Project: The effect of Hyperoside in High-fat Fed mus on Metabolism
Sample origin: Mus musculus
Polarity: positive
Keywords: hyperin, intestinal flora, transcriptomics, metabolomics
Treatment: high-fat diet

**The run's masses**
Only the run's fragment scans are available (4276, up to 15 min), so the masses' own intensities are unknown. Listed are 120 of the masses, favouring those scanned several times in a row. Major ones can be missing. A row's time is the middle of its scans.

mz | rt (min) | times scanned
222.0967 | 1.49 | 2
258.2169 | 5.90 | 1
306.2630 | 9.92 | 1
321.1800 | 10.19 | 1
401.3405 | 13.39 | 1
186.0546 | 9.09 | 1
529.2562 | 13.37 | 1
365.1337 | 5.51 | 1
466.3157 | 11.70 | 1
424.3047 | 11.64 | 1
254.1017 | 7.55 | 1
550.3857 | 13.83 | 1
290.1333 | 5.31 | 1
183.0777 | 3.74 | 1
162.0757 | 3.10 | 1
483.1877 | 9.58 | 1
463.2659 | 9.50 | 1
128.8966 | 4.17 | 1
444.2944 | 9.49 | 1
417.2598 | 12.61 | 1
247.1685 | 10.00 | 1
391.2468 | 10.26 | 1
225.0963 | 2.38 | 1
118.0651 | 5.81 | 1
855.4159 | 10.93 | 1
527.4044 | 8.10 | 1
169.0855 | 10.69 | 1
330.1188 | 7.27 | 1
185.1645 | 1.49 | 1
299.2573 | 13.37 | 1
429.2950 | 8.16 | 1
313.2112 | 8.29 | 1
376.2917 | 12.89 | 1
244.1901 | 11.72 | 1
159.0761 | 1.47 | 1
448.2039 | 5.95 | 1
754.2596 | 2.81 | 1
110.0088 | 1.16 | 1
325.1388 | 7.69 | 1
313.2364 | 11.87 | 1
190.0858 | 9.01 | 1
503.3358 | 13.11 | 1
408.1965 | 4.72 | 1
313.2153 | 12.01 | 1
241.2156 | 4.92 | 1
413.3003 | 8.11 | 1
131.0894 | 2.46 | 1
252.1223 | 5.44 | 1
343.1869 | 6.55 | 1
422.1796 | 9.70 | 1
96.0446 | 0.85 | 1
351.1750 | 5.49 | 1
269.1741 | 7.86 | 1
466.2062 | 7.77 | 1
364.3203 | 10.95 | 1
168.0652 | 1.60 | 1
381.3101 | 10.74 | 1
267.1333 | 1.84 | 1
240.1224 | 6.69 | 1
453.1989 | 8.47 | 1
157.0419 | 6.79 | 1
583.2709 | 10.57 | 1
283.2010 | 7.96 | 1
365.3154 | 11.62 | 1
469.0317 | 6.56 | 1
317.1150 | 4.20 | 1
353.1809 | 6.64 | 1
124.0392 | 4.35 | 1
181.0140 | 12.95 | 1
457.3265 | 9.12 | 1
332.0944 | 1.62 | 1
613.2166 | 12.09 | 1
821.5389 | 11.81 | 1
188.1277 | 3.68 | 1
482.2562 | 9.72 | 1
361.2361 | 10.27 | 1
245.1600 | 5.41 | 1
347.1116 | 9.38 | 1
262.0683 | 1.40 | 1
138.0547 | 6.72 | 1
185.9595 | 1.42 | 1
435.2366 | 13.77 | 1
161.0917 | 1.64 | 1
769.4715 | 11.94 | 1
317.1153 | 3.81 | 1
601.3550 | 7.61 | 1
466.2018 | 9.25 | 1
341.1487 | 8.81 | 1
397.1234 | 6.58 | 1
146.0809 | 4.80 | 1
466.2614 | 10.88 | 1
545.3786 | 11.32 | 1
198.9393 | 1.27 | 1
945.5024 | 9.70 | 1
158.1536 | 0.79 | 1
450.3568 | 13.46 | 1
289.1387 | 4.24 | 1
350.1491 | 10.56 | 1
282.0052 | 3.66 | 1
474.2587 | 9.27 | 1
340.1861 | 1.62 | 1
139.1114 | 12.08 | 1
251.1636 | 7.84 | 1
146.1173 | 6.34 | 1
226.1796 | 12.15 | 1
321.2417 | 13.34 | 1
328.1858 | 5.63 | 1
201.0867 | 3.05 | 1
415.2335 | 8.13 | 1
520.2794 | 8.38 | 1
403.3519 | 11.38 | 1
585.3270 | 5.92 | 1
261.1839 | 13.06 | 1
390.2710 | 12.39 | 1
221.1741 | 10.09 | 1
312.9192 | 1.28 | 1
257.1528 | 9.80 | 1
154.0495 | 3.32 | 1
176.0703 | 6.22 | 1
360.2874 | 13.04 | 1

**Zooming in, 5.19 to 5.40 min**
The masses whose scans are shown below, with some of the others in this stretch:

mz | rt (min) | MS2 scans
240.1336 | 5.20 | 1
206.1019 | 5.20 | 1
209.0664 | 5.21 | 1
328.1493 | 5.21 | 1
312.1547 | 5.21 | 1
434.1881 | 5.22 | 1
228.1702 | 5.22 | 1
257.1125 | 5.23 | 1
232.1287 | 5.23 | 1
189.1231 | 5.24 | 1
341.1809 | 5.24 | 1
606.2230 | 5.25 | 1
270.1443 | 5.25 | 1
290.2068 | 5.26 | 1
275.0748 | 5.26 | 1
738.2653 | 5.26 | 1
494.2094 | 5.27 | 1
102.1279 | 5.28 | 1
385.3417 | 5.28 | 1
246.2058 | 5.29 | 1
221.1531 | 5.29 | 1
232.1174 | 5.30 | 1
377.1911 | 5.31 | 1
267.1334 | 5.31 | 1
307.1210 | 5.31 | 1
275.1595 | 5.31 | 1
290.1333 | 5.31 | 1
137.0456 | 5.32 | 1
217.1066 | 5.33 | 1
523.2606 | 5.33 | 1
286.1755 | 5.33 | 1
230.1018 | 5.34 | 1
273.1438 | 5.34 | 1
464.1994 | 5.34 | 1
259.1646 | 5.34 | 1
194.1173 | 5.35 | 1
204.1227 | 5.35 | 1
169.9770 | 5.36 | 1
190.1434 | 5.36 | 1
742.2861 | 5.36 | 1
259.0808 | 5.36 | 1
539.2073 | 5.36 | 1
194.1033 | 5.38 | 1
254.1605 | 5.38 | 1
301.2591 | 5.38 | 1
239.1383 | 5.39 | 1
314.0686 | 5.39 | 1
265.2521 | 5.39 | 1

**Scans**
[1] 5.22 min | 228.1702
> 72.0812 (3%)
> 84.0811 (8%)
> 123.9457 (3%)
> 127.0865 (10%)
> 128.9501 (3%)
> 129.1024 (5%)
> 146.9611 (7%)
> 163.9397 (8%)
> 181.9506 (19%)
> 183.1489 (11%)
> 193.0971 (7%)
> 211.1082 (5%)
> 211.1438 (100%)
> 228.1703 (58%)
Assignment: C11H22N3O2+; most likely C11H21N3O2 as [M+H]+. No structure assigned.
Chance of each structure for C11H21N3O2 [M+H]+:
- 3-(4-aminobutyl)-6-propan-2-ylpiperazine-2,5-dione, CC(C)C1NC(=O)C(CCCCN)NC1=O (in silico) (18%)
- something else (82%)
Peak assignments:
- 228.1703 C11H22N3O2+ (precursor)
- 211.1438 C11H19N2O2+ loss of NH3
- 183.1489 C10H19N2O+ loss of CH3NO
- 129.1024 C6H13N2O+ loss of C5H9NO
- 127.0865 C6H11N2O+
- 84.0811 C5H10N+

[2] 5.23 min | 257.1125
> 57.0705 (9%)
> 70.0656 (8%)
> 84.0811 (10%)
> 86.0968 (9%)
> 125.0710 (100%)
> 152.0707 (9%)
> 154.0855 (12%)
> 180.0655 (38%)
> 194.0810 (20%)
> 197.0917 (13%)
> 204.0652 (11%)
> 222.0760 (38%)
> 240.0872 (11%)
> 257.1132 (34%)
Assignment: C11H17N2O5+; most likely C11H16N2O5 as [M+H]+. No structure assigned.
Chance of each structure for C11H16N2O5 [M+H]+:
- 1-(beta-Ribofuranosyl)-1,4-dihydronicotinamide, NC(=O)C1=CN(C2OC(CO)C(O)C2O)C=CC1 (46%)
- NC(=O)C1(C2OC(CO)C(O)C2O)C=CC=CN1 (6%)
- NC(=O)C1=CN(C2(O)COC(CO)C2O)C=CC1 (4%)
- something else (44%)
Peak assignments:
- 257.1132 C11H17N2O5+ (precursor)
- 240.0872 C11H14NO5+ loss of NH3
- 222.0760 C11H12NO4+ loss of H2O + NH3
- 204.0652 C11H10NO3+ loss of 2 H2O + NH3
- 197.0917 C9H13N2O3+ loss of C2H4O2
- 194.0810 C10H12NO3+ loss of CH5NO2
- 180.0655 C9H10NO3+ loss of C2H7NO2
- 154.0855 C8H12NO2+
- 152.0707 C8H10NO2+
- 125.0710 C6H9N2O+
- 86.0968 C5H12N+
- 84.0811 C5H10N+
- 70.0656 C4H8N+
- 57.0705 C4H9+

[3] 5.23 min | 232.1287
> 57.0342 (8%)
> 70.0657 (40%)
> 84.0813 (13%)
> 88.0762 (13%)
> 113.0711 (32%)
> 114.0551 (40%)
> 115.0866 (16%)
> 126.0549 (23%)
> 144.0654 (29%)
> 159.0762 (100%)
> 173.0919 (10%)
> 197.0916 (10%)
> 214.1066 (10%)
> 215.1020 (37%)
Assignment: C9H18N3O4+; most likely C9H17N3O4 as [M+H]+. No structure assigned. Class: Carboxylic acids and derivatives.
Chance of each structure for C9H17N3O4 [M+H]+:
- 5-(carbamoylamino)-2-(propanoylamino)pentanoic acid, CCC(=O)NC(CCCNC(N)=O)C(=O)O (in silico) (20%)
- something else (80%)
Peak assignments:
- 215.1020 C9H15N2O4+ loss of NH3
- 197.0916 C9H13N2O3+ loss of H2O + NH3
- 173.0919 C7H13N2O3+ loss of C2H5NO
- 159.0762 C6H11N2O3+ loss of C3H7NO
- 144.0654 C6H10NO3+ loss of C3H8N2O
- 126.0549 C6H8NO2+
- 115.0866 C5H11N2O+
- 114.0551 C5H8NO2+
- 113.0711 C5H9N2O+
- 88.0762 C4H10NO+
- 84.0813 C5H10N+
- 70.0657 C4H8N+
- 57.0342 C3H5O+

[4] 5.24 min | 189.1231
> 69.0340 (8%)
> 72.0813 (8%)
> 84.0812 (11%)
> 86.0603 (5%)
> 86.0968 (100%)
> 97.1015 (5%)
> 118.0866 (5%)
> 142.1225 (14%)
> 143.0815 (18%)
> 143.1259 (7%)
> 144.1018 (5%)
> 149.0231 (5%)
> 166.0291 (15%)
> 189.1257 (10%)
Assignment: C8H17N2O3+; most likely C8H16N2O3 as [M+H]+. No structure assigned.
Peak assignments:
- 144.1018 C7H14NO2+ loss of CH3NO
- 143.0815 C6H11N2O2+ loss of C2H6O
- 118.0866 C5H12NO2+ loss of C3H5NO
- 97.1015 C7H13+ loss of CH4N2O3
- 86.0968 C5H12N+
- 86.0603 C4H8NO+
- 84.0812 C5H10N+
- 72.0813 C4H10N+
- 69.0340 C4H5O+

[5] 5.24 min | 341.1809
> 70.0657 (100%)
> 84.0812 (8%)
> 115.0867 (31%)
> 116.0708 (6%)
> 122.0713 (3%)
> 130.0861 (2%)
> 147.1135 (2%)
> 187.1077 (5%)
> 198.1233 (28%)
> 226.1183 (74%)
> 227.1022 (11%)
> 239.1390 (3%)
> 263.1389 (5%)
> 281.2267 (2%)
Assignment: [M+H]+ of C15H24N4O5; a weak lead is Pro-Gln-Pro, NC(=O)CCC(NC(=O)C1CCCN1)C(=O)N1CCCC1C(=O)O or something close to it. Class: Polypeptides.
Peak assignments:
- 263.1389 C14H19N2O3+ loss of CH6N2O2
- 227.1022 C10H15N2O4+
- 226.1183 C10H16N3O3+
- 198.1233 C9H16N3O2+
- 187.1077 C8H15N2O3+
- 116.0708 C5H10NO2+
- 115.0867 C5H11N2O+
- 84.0812 C5H10N+
- 70.0657 C4H8N+

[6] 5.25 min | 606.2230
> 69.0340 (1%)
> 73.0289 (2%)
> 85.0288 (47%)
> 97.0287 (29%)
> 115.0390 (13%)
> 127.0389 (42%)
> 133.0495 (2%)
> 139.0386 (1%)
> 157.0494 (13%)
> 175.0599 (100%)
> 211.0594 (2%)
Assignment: C22H40NO18+; most likely C22H36O18 as [M+NH4]+. No structure assigned. Class: Organooxygen compounds.
Peak assignments:
- 175.0599 C7H11O5+
- 157.0494 C7H9O4+
- 127.0389 C6H7O3+
- 115.0390 C5H7O3+
- 97.0287 C5H5O2+
- 85.0288 C4H5O2+

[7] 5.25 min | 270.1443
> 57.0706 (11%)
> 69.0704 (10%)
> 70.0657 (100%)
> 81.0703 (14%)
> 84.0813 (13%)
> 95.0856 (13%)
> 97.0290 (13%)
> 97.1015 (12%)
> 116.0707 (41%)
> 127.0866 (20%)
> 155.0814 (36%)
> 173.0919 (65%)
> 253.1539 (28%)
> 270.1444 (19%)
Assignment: [M+H]+ of C12H19N3O4; probably Pro-Gly-Pro, O=C(NCC(=O)N1CCCC1C(=O)O)C1CCCN1 or a near isomer.
Peak assignments:
- 270.1444 C12H20N3O4+ (precursor)
- 173.0919 C7H13N2O3+ loss of C5H7NO
- 155.0814 C7H11N2O2+
- 127.0866 C6H11N2O+
- 116.0707 C5H10NO2+
- 97.1015 C7H13+
- 97.0290 C5H5O2+
- 95.0856 C7H11+
- 84.0813 C5H10N+
- 81.0703 C6H9+
- 70.0657 C4H8N+
- 69.0704 C5H9+
- 57.0706 C4H9+

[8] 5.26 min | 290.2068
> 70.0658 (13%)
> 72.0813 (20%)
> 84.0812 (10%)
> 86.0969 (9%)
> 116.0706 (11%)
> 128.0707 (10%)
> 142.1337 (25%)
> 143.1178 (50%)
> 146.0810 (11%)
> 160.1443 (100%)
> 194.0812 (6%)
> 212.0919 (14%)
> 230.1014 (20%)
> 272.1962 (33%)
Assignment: C13H28N3O4+; most likely C13H27N3O4 as [M+H]+. No structure assigned. Class: Carboxylic acids and derivatives.
Chance of each structure for C13H27N3O4 [M+H]+:
- CC(C)(CO)C(O)C(=O)NCCC(=O)NCCCCN (in silico) (17%)
- something else (83%)
Peak assignments:
- 272.1962 C13H26N3O3+ loss of H2O
- 160.1443 C7H18N3O+
- 146.0810 C6H12NO3+
- 143.1178 C7H15N2O+
- 142.1337 C7H16N3+
- 128.0707 C6H10NO2+
- 116.0706 C5H10NO2+
- 86.0969 C5H12N+
- 84.0812 C5H10N+
- 72.0813 C4H10N+
- 70.0658 C4H8N+

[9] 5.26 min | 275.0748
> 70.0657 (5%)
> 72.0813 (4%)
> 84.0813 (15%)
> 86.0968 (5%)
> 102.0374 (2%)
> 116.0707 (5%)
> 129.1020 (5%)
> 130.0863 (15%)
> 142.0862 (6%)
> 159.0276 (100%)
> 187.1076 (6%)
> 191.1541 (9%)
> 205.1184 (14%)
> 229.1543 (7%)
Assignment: Tentatively Deoxyinosine, O=c1[nH]cnc2c1ncn2C1CC(O)C(CO)O1 (C10H12N4O4, [M+Na]+).
Chance of each structure for C10H12N4O4 [M+Na]+:
- Deoxyinosine, O=c1[nH]cnc2c1ncn2C1CC(O)C(CO)O1 (56%)
- something else (44%)
Peak assignments:
- 159.0276 C5H4N4NaO+
- 142.0862 C7H12NO2+
- 116.0707 C5H10NO2+
- 84.0813 C5H10N+
- 70.0657 C4H8N+

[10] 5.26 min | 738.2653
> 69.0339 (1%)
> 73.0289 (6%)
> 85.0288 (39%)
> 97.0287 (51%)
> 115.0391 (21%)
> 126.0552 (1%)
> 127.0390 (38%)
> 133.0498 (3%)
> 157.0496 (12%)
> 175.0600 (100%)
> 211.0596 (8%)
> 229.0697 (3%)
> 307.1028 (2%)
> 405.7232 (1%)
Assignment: C27H48NO22+; most likely C27H44O22 as [M+NH4]+. No structure assigned.
Peak assignments:
- 211.0596 C10H11O5+
- 175.0600 C7H11O5+
- 157.0496 C7H9O4+
- 127.0390 C6H7O3+
- 115.0391 C5H7O3+
- 97.0287 C5H5O2+
- 85.0288 C4H5O2+
- 73.0289 C3H5O2+

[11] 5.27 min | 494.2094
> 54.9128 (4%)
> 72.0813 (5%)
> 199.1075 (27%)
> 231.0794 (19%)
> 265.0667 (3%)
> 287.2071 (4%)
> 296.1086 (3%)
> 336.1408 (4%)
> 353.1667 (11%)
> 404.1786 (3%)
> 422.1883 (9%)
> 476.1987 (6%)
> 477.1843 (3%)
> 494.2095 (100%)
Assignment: Losses from the precursor: NH3 to 477.1843.

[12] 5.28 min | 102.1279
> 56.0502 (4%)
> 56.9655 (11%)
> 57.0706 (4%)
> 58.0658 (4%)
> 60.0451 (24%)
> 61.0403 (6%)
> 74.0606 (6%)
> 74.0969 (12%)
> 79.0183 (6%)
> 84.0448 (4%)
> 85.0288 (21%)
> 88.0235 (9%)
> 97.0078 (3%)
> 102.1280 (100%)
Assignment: C6H16N+; most likely C6H15N as [M+H]+. No structure assigned.

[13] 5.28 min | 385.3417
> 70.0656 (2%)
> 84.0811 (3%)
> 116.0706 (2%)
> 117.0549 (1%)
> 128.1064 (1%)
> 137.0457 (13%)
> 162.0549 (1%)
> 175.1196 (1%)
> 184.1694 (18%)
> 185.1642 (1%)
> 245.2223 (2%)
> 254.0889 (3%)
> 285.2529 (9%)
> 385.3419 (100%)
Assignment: Tentative composition C22H45N2O3+.
Peak assignments:
- 385.3419 C22H45N2O3+ (precursor)
- 285.2529 C16H33N2O2+
- 245.2223 C13H29N2O2+
- 185.1642 C10H21N2O+
- 184.1694 C11H22NO+
- 128.1064 C7H14NO+
- 117.0549 C5H9O3+
- 116.0706 C5H10NO2+
- 84.0811 C5H10N+
- 70.0656 C4H8N+

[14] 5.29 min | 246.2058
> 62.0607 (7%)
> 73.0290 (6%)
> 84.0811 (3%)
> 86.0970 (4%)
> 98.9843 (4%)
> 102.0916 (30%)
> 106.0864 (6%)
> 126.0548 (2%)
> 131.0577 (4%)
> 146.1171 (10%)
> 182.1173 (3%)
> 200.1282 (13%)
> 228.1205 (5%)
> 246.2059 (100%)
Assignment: Composition C13H28NO3+; not identified further.
Chance of each structure for C13H27NO3 [M+H]+:
- CC1(C)CC(O)CC(C)(C)N1CCOCCO (in silico) (13%)
- CC(C)(O)CON1C(C)(C)CC(O)CC1(C)C (4%)
- something else (83%)
Peak assignments:
- 246.2059 C13H28NO3+ (precursor)
- 146.1171 C7H16NO2+
- 106.0864 C4H12NO2+
- 102.0916 C5H12NO+
- 86.0970 C5H12N+
- 84.0811 C5H10N+
- 73.0290 C3H5O2+
- 62.0607 C2H8NO+

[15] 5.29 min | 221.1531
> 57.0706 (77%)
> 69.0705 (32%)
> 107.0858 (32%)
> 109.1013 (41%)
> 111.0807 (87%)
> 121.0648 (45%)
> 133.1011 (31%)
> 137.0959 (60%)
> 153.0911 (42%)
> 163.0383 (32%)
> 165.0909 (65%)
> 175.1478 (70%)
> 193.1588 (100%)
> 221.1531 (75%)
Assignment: The ion at 111.0807 would be the monomer if this is a proton-bound dimer. Losses from the precursor: CO to 193.1588, CH2O2 to 175.1478, C4H8 to 165.0909, C5H8 to 153.0911. Small ions: 165.0909 C10H13O2+, 153.0911 C9H13O2+, 137.0959 C9H13O+, 133.1011 C10H13+, 121.0648 C8H9O+, 111.0807 C7H11O+, 109.1013 C8H13+, 107.0858 C8H11+.

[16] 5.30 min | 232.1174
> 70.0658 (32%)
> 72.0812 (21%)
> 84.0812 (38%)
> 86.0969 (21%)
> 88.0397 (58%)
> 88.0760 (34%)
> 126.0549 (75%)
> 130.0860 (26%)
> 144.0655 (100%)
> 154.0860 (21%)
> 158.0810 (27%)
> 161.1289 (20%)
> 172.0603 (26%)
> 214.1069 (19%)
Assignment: C10H18NO5+; most likely C10H17NO5 as [M+H]+. No structure assigned.
Chance of each structure for C10H17NO5 [M+H]+:
- aminoadipic-acid-C4:0, CCCC(=O)NC(CCCC(=O)O)C(=O)O (46%)
- something else (54%)
Peak assignments:
- 214.1069 C10H16NO4+ loss of H2O
- 172.0603 C7H10NO4+ loss of C3H8O
- 158.0810 C7H12NO3+ loss of C3H6O2
- 154.0860 C8H12NO2+ loss of C2H6O3
- 144.0655 C6H10NO3+ loss of C4H8O2
- 130.0860 C6H12NO2+
- 126.0549 C6H8NO2+
- 88.0760 C4H10NO+
- 88.0397 C3H6NO2+
- 86.0969 C5H12N+
- 84.0812 C5H10N+
- 72.0812 C4H10N+
- 70.0658 C4H8N+

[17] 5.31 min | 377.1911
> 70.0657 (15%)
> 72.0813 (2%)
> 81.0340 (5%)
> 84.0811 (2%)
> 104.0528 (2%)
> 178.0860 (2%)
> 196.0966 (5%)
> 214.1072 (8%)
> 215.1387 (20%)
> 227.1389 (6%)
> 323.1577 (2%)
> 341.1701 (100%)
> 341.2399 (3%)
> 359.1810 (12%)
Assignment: Tentative composition C16H29N2O8+.
Peak assignments:
- 359.1810 C16H27N2O7+ loss of H2O
- 341.1701 C16H25N2O6+ loss of 2 H2O
- 227.1389 C11H19N2O3+
- 215.1387 C10H19N2O3+
- 214.1072 C10H16NO4+
- 196.0966 C10H14NO3+
- 81.0340 C5H5O+
- 70.0657 C4H8N+

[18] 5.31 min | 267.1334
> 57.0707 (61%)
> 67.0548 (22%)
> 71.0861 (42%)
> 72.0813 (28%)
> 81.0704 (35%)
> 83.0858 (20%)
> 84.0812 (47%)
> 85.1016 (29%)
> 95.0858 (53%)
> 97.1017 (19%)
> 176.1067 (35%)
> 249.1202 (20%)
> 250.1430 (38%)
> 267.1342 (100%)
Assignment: Tentative composition C13H19N2O4+.
Peak assignments:
- 267.1342 C13H19N2O4+ (precursor)
- 176.1067 C11H14NO+ loss of C2H5NO3
- 97.1017 C7H13+
- 95.0858 C7H11+
- 85.1016 C6H13+
- 84.0812 C5H10N+
- 83.0858 C6H11+
- 81.0704 C6H9+
- 72.0813 C4H10N+
- 71.0861 C5H11+
- 67.0548 C5H7+
- 57.0707 C4H9+

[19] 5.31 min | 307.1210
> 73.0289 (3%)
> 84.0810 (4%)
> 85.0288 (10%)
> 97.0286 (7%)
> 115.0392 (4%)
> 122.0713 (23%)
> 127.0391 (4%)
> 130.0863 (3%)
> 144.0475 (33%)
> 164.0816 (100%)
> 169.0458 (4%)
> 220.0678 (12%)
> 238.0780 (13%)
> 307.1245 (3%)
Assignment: C14H19N4O2S+; most likely C14H19N4O2S as [M]+. No structure assigned. Class: Diazines.
Chance of each structure for C14H19N4O2S [M]+:
- CC(=O)Nc1nc(C)ncc1C[n+]1csc(CCO)c1C (in silico) (20%)
- CC(=O)OCCc1sc[n+](Cc2cnc(C)nc2N)c1C (9%)
- CC(=O)Nc1ccc(C[n+]2csc(CCO)c2C)c(N)n1 (3%)
- something else (68%)
Peak assignments:
- 307.1245 C14H19N4O2S+ (precursor)
- 238.0780 C11H14N2O2S+•
- 164.0816 C8H10N3O+
- 144.0475 C6H10NOS+
- 122.0713 C6H8N3+
- 97.0286 C5H5O2+
- 85.0288 C4H5O2+

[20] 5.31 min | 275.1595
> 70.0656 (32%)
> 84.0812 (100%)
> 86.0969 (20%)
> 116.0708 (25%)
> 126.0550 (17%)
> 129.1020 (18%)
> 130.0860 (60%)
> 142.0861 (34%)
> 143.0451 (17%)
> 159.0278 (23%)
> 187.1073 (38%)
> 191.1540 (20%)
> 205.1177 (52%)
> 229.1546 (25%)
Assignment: C12H23N2O5+; most likely C12H22N2O5 as [M+H]+. No structure assigned. Class: Carboxylic acids and derivatives.
Chance of each structure for C12H22N2O5 [M+H]+:
- CCCC(=O)NC(CCCCNCC(=O)O)C(=O)O (in silico) (10%)
- 2-amino-6-[butanoyl(carboxymethyl)amino]hexanoic acid, CCCC(=O)N(CCCCC(N)C(=O)O)CC(=O)O (5%)
- something else (85%)
Peak assignments:
- 229.1546 C11H21N2O3+ loss of CH2O2
- 205.1177 C8H17N2O4+ loss of C4H6O
- 187.1073 C8H15N2O3+ loss of C4H8O2
- 159.0278 C6H7O5+
- 143.0451 C5H7N2O3+
- 142.0861 C7H12NO2+
- 130.0860 C6H12NO2+
- 129.1020 C6H13N2O+
- 126.0550 C6H8NO2+
- 116.0708 C5H10NO2+
- 86.0969 C5H12N+
- 84.0812 C5H10N+
- 70.0656 C4H8N+

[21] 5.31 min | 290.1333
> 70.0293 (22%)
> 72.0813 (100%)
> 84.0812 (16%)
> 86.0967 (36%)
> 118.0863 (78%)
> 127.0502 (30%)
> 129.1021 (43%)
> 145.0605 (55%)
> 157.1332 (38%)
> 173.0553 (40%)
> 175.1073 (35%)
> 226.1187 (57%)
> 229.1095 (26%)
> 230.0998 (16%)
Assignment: Losses from the precursor: CH2O2 + H2O to 226.1187. Small ions: 173.0553 C6H9N2O4+, 157.1332 C8H17N2O+, 145.0605 C5H9N2O3+, 129.1021 C6H13N2O+, 127.0502 C5H7N2O2+, 118.0863 C5H12NO2+, 86.0967 C5H12N+, 84.0812 C5H10N+.

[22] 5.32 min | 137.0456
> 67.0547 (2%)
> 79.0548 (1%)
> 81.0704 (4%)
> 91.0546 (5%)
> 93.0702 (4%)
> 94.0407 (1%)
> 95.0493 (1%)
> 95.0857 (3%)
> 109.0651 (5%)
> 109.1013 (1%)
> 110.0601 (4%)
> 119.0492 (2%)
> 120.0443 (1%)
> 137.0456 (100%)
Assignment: Composition C5H5N4O+; not identified further.

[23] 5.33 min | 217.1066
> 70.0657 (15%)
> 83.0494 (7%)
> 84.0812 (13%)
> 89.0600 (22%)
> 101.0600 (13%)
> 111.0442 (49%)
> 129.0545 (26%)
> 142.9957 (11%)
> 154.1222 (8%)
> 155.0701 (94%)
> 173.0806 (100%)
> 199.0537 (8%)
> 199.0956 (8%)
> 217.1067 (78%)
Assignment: Small ions: 173.0806 C8H13O4+, 155.0701 C8H11O3+, 154.1222 C9H16NO+, 129.0545 C6H9O3+, 111.0442 C6H7O2+, 101.0600 C5H9O2+, 89.0600 C4H9O2+, 84.0812 C5H10N+, 83.0494 C5H7O+.

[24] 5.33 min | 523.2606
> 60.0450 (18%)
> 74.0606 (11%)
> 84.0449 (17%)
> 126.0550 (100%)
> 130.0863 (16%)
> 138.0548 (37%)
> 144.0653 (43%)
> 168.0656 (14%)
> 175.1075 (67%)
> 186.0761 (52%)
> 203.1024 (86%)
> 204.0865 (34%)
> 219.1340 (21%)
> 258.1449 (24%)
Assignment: Small ions: 168.0656 C8H10NO3+, 144.0653 C6H10NO3+, 138.0548 C7H8NO2+, 130.0863 C6H12NO2+, 126.0550 C6H8NO2+. Formula candidates: C21H39N4O11+, score 0.10.

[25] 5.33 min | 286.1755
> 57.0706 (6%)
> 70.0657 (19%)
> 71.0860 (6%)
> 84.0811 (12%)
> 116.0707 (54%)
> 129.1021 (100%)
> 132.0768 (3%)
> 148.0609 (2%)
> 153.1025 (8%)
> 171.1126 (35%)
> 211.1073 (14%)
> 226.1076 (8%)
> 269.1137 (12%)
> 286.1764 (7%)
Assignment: C13H24N3O4+; most likely C13H23N3O4 as [M+H]+. No structure assigned. Class: Carboxylic acids and derivatives.
Chance of each structure for C13H23N3O4 [M+H]+:
- NCCCCCC(=O)NCC(=O)N1CCCC1C(=O)O (17%)
- CC(=O)NC(CCCCN)C(=O)N1CCCC1C(=O)O (in silico) (7%)
- something else (76%)
Peak assignments:
- 286.1764 C13H24N3O4+ (precursor)
- 226.1076 C11H16NO4+ loss of C2H8N2
- 211.1073 C10H15N2O3+ loss of C3H9NO
- 171.1126 C8H15N2O2+
- 153.1025 C8H13N2O+
- 129.1021 C6H13N2O+
- 116.0707 C5H10NO2+
- 84.0811 C5H10N+
- 71.0860 C5H11+
- 70.0657 C4H8N+
- 57.0706 C4H9+

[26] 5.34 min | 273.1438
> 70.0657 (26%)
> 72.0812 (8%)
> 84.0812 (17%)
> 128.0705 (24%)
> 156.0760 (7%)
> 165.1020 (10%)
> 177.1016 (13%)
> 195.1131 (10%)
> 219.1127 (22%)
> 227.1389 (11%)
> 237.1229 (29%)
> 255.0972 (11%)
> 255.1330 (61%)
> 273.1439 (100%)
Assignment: C12H21N2O5+; most likely C12H20N2O5 as [M+H]+. No structure assigned. Class: Diazines.
Peak assignments:
- 273.1439 C12H21N2O5+ (precursor)
- 255.1330 C12H19N2O4+ loss of H2O
- 237.1229 C12H17N2O3+ loss of 2 H2O
- 227.1389 C11H19N2O3+ loss of CH2O2
- 219.1127 C12H15N2O2+ loss of 3 H2O
- 195.1131 C10H15N2O2+ loss of C2H6O3
- 177.1016 C10H13N2O+
- 165.1020 C9H13N2O+
- 128.0705 C6H10NO2+
- 84.0812 C5H10N+
- 72.0812 C4H10N+
- 70.0657 C4H8N+

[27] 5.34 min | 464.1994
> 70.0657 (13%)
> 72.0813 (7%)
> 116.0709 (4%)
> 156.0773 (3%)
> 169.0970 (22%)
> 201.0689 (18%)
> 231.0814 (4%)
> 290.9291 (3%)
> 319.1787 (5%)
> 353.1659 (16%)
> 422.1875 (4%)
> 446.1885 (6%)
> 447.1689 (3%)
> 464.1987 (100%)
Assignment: Small ions: 169.0970 C8H13N2O2+, 116.0709 C5H10NO2+.

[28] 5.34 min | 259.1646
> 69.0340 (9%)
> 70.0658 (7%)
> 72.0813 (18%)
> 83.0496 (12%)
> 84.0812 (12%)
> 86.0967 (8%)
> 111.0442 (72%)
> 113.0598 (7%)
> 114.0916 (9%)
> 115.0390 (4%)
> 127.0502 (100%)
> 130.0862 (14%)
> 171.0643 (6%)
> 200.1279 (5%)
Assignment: C12H23N2O4+; most likely C12H22N2O4 as [M+H]+. No structure assigned.
Peak assignments:
- 200.1279 C10H18NO3+ loss of C2H5NO
- 171.0643 C8H11O4+ loss of C4H12N2
- 130.0862 C6H12NO2+
- 127.0502 C5H7N2O2+
- 115.0390 C5H7O3+
- 114.0916 C6H12NO+
- 113.0598 C6H9O2+
- 111.0442 C6H7O2+
- 86.0967 C5H12N+
- 84.0812 C5H10N+
- 83.0496 C5H7O+
- 72.0813 C4H10N+
- 70.0658 C4H8N+
- 69.0340 C4H5O+

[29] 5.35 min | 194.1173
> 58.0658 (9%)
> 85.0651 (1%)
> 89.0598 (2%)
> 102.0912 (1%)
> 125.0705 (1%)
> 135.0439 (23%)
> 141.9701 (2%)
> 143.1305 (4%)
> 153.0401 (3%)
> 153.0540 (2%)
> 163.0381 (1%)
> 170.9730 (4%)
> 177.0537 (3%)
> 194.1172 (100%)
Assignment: C11H16NO2+; most likely C11H15NO2 as [M+H]+. No structure assigned.
Peak assignments:
- 194.1172 C11H16NO2+ (precursor)
- 135.0439 C8H7O2+ loss of C3H9N
- 102.0912 C5H12NO+ loss of C6H4O
- 85.0651 C5H9O+
- 58.0658 C3H8N+

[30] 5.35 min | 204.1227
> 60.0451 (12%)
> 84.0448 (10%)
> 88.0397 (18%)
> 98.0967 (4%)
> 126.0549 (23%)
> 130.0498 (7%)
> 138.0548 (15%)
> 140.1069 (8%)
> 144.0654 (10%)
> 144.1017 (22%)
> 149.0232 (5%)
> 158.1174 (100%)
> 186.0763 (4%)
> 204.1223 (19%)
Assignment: Composition C9H18NO4+; not identified further. Class: Carboxylic acids and derivatives.
Peak assignments:
- 204.1223 C9H18NO4+ (precursor)
- 158.1174 C8H16NO2+ loss of CH2O2
- 144.1017 C7H14NO2+ loss of C2H4O2
- 144.0654 C6H10NO3+ loss of C3H8O
- 140.1069 C8H14NO+ loss of CH2O2 + H2O
- 138.0548 C7H8NO2+
- 130.0498 C5H8NO3+ loss of C4H10O
- 126.0549 C6H8NO2+
- 98.0967 C6H12N+
- 88.0397 C3H6NO2+
- 84.0448 C4H6NO+
- 60.0451 C2H6NO+

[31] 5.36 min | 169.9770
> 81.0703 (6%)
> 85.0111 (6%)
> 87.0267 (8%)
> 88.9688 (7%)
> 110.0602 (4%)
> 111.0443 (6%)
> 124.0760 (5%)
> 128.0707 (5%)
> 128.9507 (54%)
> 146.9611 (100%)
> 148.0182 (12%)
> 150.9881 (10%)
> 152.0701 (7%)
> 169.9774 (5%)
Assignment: Reads as iron adduct ion (FeC4H6N2O2+).

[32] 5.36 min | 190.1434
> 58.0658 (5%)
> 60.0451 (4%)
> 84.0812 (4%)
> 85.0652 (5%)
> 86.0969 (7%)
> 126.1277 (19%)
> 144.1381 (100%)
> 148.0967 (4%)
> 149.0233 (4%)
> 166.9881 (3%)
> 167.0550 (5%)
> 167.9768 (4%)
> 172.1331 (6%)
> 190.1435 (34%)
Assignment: C9H20NO3+; most likely C9H19NO3 as [M+H]+. No structure assigned. Class: Carboxylic acids and derivatives.
Chance of each structure for C9H19NO3 [M+H]+:
- 2-(2-hydroxypropylamino)-3-methylpentanoic acid, CCC(C)C(NCC(C)O)C(=O)O (19%)
- 2-(2-hydroxypropylamino)hexanoic acid, CCCCC(NCC(C)O)C(=O)O (13%)
- 2-(2-hydroxypropylamino)-4-methylpentanoic acid, CC(C)CC(NCC(C)O)C(=O)O (4%)
- something else (64%)
Peak assignments:
- 190.1435 C9H20NO3+ (precursor)
- 172.1331 C9H18NO2+ loss of H2O
- 144.1381 C8H18NO+ loss of CH2O2
- 126.1277 C8H16N+ loss of CH2O2 + H2O
- 86.0969 C5H12N+
- 85.0652 C5H9O+
- 60.0451 C2H6NO+
- 58.0658 C3H8N+

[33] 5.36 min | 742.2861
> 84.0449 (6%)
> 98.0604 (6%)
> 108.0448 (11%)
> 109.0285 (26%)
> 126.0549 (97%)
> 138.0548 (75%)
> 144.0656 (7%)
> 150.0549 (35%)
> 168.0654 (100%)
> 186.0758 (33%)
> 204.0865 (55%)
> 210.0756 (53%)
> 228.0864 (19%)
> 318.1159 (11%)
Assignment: Composition C29H48N3O19+; not identified further. Class: Organooxygen compounds.
Peak assignments:
- 228.0864 C10H14NO5+
- 210.0756 C10H12NO4+
- 204.0865 C8H14NO5+
- 186.0758 C8H12NO4+
- 168.0654 C8H10NO3+
- 150.0549 C8H8NO2+
- 144.0656 C6H10NO3+
- 138.0548 C7H8NO2+
- 126.0549 C6H8NO2+
- 109.0285 C6H5O2+
- 108.0448 C6H6NO+
- 98.0604 C5H8NO+
- 84.0449 C4H6NO+

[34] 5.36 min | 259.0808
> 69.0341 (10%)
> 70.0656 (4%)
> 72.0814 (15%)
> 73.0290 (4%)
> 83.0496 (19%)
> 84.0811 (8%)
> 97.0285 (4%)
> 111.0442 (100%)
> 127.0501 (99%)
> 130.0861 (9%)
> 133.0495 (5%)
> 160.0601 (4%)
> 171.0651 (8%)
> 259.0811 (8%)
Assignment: Tentative composition C11H15O7+.
Peak assignments:
- 259.0811 C11H15O7+ (precursor)
- 171.0651 C8H11O4+ loss of C3H4O3
- 133.0495 C5H9O4+
- 111.0442 C6H7O2+
- 97.0285 C5H5O2+
- 83.0496 C5H7O+
- 73.0290 C3H5O2+
- 69.0341 C4H5O+

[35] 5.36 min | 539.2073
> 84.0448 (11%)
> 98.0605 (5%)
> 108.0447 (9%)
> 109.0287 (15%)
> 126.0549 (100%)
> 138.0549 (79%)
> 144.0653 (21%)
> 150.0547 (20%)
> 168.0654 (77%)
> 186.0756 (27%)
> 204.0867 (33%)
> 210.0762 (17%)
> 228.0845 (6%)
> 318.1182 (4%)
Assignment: [M+H]+ of (NAG)(DAM)-None (C21H34N2O14); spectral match. CC(=O)NC1C(OC2C(COC(C)=O)OC(O)C(NC(C)=O)C2OC(C)C(=O)O)OC(CO)C(O)C1O. Compound class: Organooxygen compounds.
Peak assignments:
- 210.0762 C10H12NO4+
- 204.0867 C8H14NO5+ HexNAc oxonium
- 186.0756 C8H12NO4+
- 168.0654 C8H10NO3+
- 150.0547 C8H8NO2+
- 144.0653 C6H10NO3+
- 138.0549 C7H8NO2+
- 126.0549 C6H8NO2+
- 109.0287 C6H5O2+
- 108.0447 C6H6NO+
- 84.0448 C4H6NO+

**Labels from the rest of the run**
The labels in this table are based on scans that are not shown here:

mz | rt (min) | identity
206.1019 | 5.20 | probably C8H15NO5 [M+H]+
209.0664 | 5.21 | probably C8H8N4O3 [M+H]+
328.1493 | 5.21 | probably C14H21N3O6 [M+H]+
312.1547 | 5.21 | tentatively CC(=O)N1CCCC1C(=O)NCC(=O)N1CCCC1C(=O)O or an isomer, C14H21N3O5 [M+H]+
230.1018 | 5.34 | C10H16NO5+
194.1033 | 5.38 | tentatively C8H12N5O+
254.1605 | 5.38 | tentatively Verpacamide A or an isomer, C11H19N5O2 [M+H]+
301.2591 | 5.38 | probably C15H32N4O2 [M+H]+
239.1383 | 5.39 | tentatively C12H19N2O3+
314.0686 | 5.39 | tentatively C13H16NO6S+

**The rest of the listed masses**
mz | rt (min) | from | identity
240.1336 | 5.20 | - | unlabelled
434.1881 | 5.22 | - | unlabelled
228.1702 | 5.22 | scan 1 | probably C11H21N3O2 [M+H]+
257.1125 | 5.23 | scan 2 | probably C11H16N2O5 [M+H]+
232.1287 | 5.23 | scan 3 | probably C9H17N3O4 [M+H]+
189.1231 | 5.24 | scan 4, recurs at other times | probably C8H16N2O3 [M+H]+ (perhaps background, or a peak's tail)
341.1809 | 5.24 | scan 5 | tentatively Pro-Gln-Pro or an isomer, C15H24N4O5 [M+H]+
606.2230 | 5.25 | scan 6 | probably C22H36O18 [M+NH4]+
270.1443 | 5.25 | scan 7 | likely Pro-Gly-Pro or an isomer, C12H19N3O4 [M+H]+
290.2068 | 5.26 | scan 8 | probably C13H27N3O4 [M+H]+
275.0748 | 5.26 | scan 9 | tentatively Deoxyinosine, C10H12N4O4 [M+Na]+
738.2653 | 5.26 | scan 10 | probably C27H44O22 [M+NH4]+
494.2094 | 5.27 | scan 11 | unlabelled
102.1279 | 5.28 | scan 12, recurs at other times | probably C6H15N [M+H]+ (perhaps background, or a peak's tail)
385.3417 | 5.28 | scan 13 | tentatively C22H45N2O3+
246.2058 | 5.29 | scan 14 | C13H28NO3+
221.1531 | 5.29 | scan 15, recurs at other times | unlabelled (perhaps background, or a peak's tail)
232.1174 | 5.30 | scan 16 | probably C10H17NO5 [M+H]+
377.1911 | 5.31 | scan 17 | tentatively C16H29N2O8+
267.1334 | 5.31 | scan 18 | tentatively C13H19N2O4+
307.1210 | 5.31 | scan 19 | probably C14H19N4O2S [M]+
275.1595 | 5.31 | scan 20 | probably C12H22N2O5 [M+H]+
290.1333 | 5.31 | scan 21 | unlabelled
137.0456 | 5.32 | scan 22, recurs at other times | probably C5H5N4O+ (perhaps background, or a peak's tail)
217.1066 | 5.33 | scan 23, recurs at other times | unlabelled (perhaps background, or a peak's tail)
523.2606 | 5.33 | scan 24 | unlabelled
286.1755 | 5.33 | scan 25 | probably C13H23N3O4 [M+H]+
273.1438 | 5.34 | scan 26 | probably C12H20N2O5 [M+H]+
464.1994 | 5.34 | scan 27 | unlabelled
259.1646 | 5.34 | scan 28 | probably C12H22N2O4 [M+H]+
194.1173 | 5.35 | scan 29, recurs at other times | probably C11H15NO2 [M+H]+ (perhaps background, or a peak's tail)
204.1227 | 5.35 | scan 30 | C9H18NO4+
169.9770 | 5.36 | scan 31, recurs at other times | probably an iron adduct ion (perhaps background, or a peak's tail)
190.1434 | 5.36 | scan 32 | probably C9H19NO3 [M+H]+
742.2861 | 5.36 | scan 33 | C29H48N3O19+
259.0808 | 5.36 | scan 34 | tentatively C11H15O7+
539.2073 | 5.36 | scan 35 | putatively (NAG)(DAM)-None, C21H34N2O14 [M+H]+
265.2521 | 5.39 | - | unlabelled